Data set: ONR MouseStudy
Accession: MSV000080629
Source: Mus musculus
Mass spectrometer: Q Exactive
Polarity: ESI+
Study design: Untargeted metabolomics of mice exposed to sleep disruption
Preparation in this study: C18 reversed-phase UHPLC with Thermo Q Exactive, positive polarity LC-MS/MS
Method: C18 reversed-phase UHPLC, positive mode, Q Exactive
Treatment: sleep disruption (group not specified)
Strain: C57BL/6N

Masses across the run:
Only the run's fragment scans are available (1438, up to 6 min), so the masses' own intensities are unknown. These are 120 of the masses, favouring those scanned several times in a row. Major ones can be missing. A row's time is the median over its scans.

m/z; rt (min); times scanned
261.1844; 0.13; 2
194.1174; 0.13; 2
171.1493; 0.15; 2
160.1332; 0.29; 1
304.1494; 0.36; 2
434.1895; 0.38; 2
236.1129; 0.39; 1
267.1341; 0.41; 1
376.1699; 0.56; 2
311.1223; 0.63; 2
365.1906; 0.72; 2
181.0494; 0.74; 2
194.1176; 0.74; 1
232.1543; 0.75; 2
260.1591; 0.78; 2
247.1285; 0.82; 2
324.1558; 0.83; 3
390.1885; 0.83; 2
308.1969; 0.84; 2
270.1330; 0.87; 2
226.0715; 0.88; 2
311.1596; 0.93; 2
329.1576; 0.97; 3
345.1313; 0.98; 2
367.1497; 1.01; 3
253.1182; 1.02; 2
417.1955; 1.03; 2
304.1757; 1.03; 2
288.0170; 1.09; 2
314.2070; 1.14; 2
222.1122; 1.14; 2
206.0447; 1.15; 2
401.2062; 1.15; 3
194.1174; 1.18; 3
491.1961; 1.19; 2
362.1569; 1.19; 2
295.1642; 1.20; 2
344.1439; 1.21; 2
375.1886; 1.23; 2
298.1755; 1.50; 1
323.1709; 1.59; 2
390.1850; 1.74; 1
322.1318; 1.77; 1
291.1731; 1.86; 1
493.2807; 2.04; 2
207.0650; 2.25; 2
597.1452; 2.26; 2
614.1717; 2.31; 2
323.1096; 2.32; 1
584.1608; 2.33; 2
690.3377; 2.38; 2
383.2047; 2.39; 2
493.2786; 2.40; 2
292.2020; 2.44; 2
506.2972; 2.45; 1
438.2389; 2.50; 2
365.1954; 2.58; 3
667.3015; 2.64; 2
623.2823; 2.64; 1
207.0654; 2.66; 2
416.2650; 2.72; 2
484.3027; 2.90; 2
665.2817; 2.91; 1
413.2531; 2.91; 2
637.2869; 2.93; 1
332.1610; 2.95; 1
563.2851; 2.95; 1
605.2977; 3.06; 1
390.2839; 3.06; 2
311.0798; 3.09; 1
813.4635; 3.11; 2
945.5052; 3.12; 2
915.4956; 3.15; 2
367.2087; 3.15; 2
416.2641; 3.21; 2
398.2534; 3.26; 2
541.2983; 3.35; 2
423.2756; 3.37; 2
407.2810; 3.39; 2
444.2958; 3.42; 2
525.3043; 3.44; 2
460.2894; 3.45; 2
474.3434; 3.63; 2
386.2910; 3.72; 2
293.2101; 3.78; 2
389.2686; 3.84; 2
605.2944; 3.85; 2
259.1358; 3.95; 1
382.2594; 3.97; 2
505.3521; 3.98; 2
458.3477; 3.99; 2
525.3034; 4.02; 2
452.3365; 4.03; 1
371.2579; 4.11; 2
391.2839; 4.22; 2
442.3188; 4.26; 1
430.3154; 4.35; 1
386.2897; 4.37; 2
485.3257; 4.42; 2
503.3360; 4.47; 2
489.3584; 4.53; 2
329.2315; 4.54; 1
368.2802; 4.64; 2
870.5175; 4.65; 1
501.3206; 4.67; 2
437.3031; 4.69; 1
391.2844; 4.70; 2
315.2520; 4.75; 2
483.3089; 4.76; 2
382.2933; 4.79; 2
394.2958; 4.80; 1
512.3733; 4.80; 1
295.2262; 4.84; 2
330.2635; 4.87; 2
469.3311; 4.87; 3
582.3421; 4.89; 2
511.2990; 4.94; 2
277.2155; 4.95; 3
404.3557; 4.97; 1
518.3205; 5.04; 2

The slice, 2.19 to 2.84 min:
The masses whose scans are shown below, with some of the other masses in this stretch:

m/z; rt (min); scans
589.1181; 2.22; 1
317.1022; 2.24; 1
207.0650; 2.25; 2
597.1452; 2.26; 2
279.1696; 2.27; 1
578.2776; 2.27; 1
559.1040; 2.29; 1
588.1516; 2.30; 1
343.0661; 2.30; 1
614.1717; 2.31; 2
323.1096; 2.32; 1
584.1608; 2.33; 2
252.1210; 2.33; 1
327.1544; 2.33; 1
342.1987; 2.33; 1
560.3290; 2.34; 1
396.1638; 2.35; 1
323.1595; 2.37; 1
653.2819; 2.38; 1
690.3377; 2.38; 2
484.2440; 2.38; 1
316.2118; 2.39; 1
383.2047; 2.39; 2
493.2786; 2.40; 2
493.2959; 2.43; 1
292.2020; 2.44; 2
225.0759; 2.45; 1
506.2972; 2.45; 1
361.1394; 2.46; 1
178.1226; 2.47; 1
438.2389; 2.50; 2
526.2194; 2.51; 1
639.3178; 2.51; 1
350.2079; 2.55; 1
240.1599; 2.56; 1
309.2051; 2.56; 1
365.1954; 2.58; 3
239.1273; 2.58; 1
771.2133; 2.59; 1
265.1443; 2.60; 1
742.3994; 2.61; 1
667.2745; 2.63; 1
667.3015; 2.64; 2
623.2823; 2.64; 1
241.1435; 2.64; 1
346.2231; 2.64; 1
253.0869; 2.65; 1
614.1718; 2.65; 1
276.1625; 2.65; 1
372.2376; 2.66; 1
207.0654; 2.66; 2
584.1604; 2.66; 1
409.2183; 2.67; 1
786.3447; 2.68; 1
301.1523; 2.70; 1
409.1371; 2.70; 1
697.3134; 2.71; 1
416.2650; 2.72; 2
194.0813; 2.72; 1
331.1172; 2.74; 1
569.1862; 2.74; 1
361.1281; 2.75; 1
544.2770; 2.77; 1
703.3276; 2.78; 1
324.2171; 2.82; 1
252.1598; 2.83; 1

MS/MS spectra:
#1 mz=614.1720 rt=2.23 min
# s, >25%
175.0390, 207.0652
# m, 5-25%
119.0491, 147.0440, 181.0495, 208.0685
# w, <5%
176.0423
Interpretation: The ion is C26H32NO16+. Estimated probability 0.94.

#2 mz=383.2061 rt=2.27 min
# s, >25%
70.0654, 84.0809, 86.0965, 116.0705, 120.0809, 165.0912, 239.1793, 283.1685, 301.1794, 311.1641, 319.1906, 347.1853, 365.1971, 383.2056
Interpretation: Mass differences fit H2O to 365.1971, 2 H2O to 347.1853, CH2O2 + H2O to 319.1906. Small ions: 120.0809 C8H10N+, 116.0705 C5H10NO2+, 86.0965 C5H12N+, 84.0809 C5H10N+, 70.0654 C4H8N+. Often a marker: 120.0809 (phenylalanine immonium), 86.0965 (leucine or isoleucine immonium), 84.0809 (lysine or pipecolate immonium); isomers are possible. No confident formula. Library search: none.

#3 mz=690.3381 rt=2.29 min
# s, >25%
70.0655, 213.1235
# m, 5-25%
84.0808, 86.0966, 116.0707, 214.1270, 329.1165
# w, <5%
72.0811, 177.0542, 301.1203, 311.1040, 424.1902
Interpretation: C30H52N5O11S+; most likely C30H51N5O11S as [M+H]+. No structure assigned. Estimated probability 0.89.
Possible structures for C30H51N5O11S [M+H]+ (probability): CSCCC(NCC(=O)C(O)C(O)C(O)CO)C(=O)NC(C)C(=O)NC(CC(C)C)C(=O)N1CCCC1C(=O)N1CCCC1C(=O)O (in silico) 0.20 | other 0.80

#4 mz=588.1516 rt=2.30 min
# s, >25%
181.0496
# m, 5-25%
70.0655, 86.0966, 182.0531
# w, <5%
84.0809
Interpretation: Tentative composition C24H30NO16+. Estimated probability 0.73.

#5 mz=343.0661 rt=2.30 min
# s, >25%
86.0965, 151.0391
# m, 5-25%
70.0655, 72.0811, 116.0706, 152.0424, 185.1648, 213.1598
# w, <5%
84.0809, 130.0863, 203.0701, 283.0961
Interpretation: Small ions: 116.0706 C5H10NO2+, 86.0965 C5H12N+, 72.0811 C4H10N+, 70.0655 C4H8N+. Often a marker: 86.0965 (leucine or isoleucine immonium); isomers are possible. Tentative formulas, best first: C11H17N2NaO7P+ 0.22. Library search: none.

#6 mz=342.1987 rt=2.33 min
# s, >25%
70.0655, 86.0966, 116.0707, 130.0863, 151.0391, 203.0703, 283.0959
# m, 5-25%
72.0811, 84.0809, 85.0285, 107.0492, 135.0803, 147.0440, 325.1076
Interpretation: Small ions: 116.0707 C5H10NO2+, 86.0966 C5H12N+, 85.0285 C4H5O2+, 72.0811 C4H10N+, 70.0655 C4H8N+. Often a marker: 86.0966 (leucine or isoleucine immonium), 70.0655 (proline immonium); isomers are possible. No confident formula. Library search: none.

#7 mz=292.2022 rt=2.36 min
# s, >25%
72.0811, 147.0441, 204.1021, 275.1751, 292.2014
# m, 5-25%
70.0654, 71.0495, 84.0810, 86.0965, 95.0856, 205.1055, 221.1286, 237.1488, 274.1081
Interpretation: The ion is C16H26N3O2+. Estimated probability 1.00.

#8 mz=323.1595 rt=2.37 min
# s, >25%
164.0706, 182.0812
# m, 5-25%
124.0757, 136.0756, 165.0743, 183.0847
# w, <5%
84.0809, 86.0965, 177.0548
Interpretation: Tentative composition C16H23N2O5+. Estimated probability 0.51.

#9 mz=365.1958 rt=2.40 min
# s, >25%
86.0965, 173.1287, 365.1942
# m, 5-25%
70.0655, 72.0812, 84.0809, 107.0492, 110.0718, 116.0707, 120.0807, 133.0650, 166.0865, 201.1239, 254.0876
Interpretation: Small ions: 120.0807 C8H10N+, 116.0707 C5H10NO2+, 86.0965 C5H12N+, 84.0809 C5H10N+, 70.0655 C4H8N+. Often a marker: 120.0807 (phenylalanine immonium), 86.0965 (leucine or isoleucine immonium), 84.0809 (lysine or pipecolate immonium); isomers are possible. No confident formula. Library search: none.

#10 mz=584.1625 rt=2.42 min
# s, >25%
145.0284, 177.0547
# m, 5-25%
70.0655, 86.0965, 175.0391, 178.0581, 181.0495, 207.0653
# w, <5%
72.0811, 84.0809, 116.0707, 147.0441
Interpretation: Tentative composition C25H30NO15+. Estimated probability 0.87.
Possible structures for C25H26O15 [M+NH4]+ (probability): COc1cc(C=CC(=O)OC(C(=O)O)C(O)C(O)C(OC(=O)c2cc(OC)c(O)c(OC)c2)C(=O)O)ccc1O (in silico) 0.09 | COc1cc(C=CC(=O)OC(C(O)C(=O)O)C(O)C(OC(=O)c2cc(OC)c(O)c(OC)c2)C(=O)O)ccc1O (in silico) 0.04 | other 0.87

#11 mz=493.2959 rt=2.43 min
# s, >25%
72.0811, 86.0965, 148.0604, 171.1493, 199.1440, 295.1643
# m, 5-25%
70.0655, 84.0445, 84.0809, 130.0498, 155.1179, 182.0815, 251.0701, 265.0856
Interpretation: Small ions: 130.0498 C5H8NO3+, 86.0965 C5H12N+, 84.0809 C5H10N+, 72.0811 C4H10N+, 70.0655 C4H8N+. Often a marker: 86.0965 (leucine or isoleucine immonium), 70.0655 (proline immonium); isomers are possible. No confident formula. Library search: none.

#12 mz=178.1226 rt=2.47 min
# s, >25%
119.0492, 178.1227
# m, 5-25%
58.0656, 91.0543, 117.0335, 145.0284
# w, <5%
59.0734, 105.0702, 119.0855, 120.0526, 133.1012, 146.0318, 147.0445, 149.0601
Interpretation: The ion is C11H16NO+. Estimated probability 1.00.
Possible structures for C11H16NO [M]+ (probability): (2-formylphenyl)methyl-trimethylazanium, C[N+](C)(C)Cc1ccccc1C=O 0.16 | trimethyl(phenacyl)azanium, C[N+](C)(C)CC(=O)c1ccccc1 0.09 | (3-formylphenyl)methyl-trimethylazanium, C[N+](C)(C)Cc1cccc(C=O)c1 0.06 | other 0.69

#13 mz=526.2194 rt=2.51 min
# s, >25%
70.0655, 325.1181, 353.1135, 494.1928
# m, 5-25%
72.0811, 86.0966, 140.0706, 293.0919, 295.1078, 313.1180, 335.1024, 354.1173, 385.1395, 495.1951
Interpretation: Mass differences fit CH4O to 494.1928. Tentative composition C27H32N3O8+. Estimated probability 0.53.

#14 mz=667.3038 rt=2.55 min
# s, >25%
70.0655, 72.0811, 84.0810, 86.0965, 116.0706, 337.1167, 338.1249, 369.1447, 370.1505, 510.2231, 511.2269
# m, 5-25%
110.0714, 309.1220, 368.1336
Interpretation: Small ions: 116.0706 C5H10NO2+, 86.0965 C5H12N+, 84.0810 C5H10N+, 72.0811 C4H10N+, 70.0655 C4H8N+. Often a marker: 86.0965 (leucine or isoleucine immonium), 84.0810 (lysine or pipecolate immonium), 70.0655 (proline immonium); isomers are possible. No confident formula. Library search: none.

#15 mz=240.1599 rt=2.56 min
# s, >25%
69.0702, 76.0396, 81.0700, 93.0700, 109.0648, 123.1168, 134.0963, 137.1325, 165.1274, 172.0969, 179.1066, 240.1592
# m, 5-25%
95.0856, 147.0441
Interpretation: Mass differences fit C5H8 to 172.0969, C2H5NO2 to 165.1274. C13H22NO3+; most likely C13H21NO3 as [M+H]+. No structure assigned. Estimated probability 0.72. Class: Carboxylic acids and derivatives.
Possible structures for C13H21NO3 [M+H]+ (probability): CC(C)=CCCC(C)=CCC(=O)NCC(=O)O (in silico) 0.10 | C=C(C)C(CC=C(C)C)CC(=O)NCC(=O)O (in silico) 0.04 | other 0.86

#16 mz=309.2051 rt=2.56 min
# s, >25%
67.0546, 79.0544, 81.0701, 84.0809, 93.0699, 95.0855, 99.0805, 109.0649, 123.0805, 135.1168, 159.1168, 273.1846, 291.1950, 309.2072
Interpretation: Mass differences fit H2O to 291.1950, 2 H2O to 273.1846. Small ions: 159.1168 C12H15+, 135.1168 C10H15+, 95.0855 C7H11+, 93.0699 C7H9+, 81.0701 C6H9+. No confident formula. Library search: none.

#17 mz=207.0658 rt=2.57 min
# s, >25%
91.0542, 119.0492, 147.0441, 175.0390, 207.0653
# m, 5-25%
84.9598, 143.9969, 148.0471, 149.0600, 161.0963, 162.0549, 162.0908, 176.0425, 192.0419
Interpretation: The ion is C11H11O4+. Estimated probability 1.00. Class: Cinnamic acids and derivatives.

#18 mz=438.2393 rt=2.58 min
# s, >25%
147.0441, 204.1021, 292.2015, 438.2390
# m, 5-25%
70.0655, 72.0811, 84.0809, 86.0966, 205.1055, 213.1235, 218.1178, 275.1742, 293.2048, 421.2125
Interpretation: The ion is C25H32N3O4+. Estimated probability 1.00.

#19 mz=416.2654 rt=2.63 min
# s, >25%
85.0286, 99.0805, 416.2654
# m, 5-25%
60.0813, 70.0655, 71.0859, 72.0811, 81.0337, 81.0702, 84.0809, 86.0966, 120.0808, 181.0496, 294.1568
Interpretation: Tentatively the lipid CAR 14:2;O3 (C21H37NO7, [M+H]+). Estimated probability 0.57.

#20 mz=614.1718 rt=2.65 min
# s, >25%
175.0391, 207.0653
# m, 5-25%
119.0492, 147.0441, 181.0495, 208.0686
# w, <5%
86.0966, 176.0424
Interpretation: The ion is C26H32NO16+. Estimated probability 0.94.

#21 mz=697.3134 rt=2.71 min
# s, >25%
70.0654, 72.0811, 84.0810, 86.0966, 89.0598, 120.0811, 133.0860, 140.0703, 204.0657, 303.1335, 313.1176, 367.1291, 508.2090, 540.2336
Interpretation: Small ions: 120.0811 C8H10N+, 89.0598 C4H9O2+, 86.0966 C5H12N+, 84.0810 C5H10N+, 70.0654 C4H8N+. Often a marker: 120.0811 (phenylalanine immonium), 89.0598 (polyethylene glycol unit), 86.0966 (leucine or isoleucine immonium); isomers are possible. Tentative formulas, best first: C28H49N4O16+ 0.08. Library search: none.

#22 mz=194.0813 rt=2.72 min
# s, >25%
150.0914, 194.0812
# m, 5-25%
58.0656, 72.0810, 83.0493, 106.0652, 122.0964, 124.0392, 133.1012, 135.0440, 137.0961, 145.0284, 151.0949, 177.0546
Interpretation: Mass differences fit NH3 to 177.0546, CO2 to 150.0914. Tentative composition C10H12NO3+. Estimated probability 0.54.

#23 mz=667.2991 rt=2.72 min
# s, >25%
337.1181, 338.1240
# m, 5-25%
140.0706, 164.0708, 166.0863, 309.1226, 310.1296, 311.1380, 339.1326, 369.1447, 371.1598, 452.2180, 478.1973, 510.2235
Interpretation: C34H43N4O10+; most likely C34H42N4O10 as [M+H]+. No structure assigned. Estimated probability 0.70.

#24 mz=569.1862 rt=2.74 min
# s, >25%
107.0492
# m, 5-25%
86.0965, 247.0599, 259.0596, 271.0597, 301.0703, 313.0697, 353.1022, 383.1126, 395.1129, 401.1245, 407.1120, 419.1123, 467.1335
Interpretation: Small ions: 86.0965 C5H12N+. No confident formula. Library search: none.

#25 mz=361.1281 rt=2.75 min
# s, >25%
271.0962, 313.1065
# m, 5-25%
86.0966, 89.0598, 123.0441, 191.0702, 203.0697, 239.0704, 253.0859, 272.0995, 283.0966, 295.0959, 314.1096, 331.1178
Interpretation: Small ions: 89.0598 C4H9O2+, 86.0966 C5H12N+. No confident formula. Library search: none.

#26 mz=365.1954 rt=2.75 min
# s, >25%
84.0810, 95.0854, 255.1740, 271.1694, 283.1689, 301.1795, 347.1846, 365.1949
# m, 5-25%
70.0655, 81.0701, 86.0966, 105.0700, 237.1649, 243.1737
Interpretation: Mass differences fit H2O to 347.1846, CH2O2 + H2O to 301.1795. Small ions: 105.0700 C8H9+, 95.0854 C7H11+, 86.0966 C5H12N+, 84.0810 C5H10N+, 70.0655 C4H8N+. Often a marker: 86.0966 (leucine or isoleucine immonium), 84.0810 (lysine or pipecolate immonium), 70.0655 (proline immonium); isomers are possible. No confident formula. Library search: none.

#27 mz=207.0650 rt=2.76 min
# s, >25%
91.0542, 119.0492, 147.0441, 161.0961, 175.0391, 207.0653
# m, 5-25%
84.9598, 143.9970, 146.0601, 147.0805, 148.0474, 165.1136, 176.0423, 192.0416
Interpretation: Mass differences fit CH4O to 175.0391, C2H4O2 to 147.0441. Likely Sinapic acid, COc1cc(C=CC(=O)O)cc(OC)c1O (C11H12O5, [M+H-H2O]+). Estimated probability 0.84.
Possible structures for C11H12O5 [M+H-H2O]+ (probability): Sinapic acid, COc1cc(C=CC(=O)O)cc(OC)c1O 0.84 | other 0.16

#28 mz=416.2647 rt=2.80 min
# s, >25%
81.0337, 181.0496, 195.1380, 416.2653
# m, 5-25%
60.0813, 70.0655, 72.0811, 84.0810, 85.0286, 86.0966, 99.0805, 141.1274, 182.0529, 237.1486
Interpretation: Tentative composition C21H38NO7+. Estimated probability 0.56.

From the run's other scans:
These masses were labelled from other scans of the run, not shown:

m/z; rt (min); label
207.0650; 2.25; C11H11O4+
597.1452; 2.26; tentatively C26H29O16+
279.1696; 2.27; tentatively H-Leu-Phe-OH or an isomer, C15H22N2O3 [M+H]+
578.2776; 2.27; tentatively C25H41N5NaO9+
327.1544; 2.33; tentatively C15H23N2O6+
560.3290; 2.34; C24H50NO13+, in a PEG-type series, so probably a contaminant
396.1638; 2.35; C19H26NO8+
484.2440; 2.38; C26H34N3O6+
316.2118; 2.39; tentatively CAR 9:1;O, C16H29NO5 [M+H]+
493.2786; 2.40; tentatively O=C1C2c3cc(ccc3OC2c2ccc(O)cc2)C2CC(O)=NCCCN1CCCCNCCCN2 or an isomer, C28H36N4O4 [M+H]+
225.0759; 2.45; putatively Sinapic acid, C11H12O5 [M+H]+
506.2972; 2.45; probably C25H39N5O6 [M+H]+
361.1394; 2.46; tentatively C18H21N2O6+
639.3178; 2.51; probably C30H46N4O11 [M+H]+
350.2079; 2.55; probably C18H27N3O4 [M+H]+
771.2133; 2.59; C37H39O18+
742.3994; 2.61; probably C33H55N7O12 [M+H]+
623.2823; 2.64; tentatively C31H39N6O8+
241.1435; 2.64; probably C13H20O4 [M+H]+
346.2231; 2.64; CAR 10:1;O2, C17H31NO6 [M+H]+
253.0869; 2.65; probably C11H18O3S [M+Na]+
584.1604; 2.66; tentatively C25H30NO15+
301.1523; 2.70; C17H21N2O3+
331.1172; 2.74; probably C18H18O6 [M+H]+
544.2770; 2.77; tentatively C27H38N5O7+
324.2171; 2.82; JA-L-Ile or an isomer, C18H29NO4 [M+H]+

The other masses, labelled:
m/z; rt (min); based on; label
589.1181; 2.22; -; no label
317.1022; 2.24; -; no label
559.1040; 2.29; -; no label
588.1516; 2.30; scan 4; tentatively C24H30NO16+
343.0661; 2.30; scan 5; no label
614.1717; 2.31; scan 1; C26H32NO16+
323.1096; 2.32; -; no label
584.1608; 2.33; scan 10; tentatively C25H30NO15+
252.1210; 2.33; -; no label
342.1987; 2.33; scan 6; no label
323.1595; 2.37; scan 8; tentatively C16H23N2O5+
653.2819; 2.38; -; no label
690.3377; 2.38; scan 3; probably C30H51N5O11S [M+H]+
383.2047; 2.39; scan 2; no label
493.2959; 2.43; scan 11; no label
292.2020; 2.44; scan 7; C16H26N3O2+
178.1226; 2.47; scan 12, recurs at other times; C11H16NO+ (perhaps background, or a peak's tail)
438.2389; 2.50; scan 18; C25H32N3O4+
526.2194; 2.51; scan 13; tentatively C27H32N3O8+
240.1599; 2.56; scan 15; probably C13H21NO3 [M+H]+
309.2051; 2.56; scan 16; no label
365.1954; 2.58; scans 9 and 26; no label
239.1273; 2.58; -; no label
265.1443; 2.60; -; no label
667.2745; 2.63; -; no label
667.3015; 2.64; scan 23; probably C34H42N4O10 [M+H]+
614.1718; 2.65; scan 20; C26H32NO16+
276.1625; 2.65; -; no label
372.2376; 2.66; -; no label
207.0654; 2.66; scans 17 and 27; likely Sinapic acid, C11H12O5 [M+H-H2O]+
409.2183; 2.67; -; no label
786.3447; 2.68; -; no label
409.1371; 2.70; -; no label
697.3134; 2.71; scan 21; no label
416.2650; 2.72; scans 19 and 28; tentatively CAR 14:2;O3, C21H37NO7 [M+H]+
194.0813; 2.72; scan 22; tentatively C10H12NO3+
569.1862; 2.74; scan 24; no label
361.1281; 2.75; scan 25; no label
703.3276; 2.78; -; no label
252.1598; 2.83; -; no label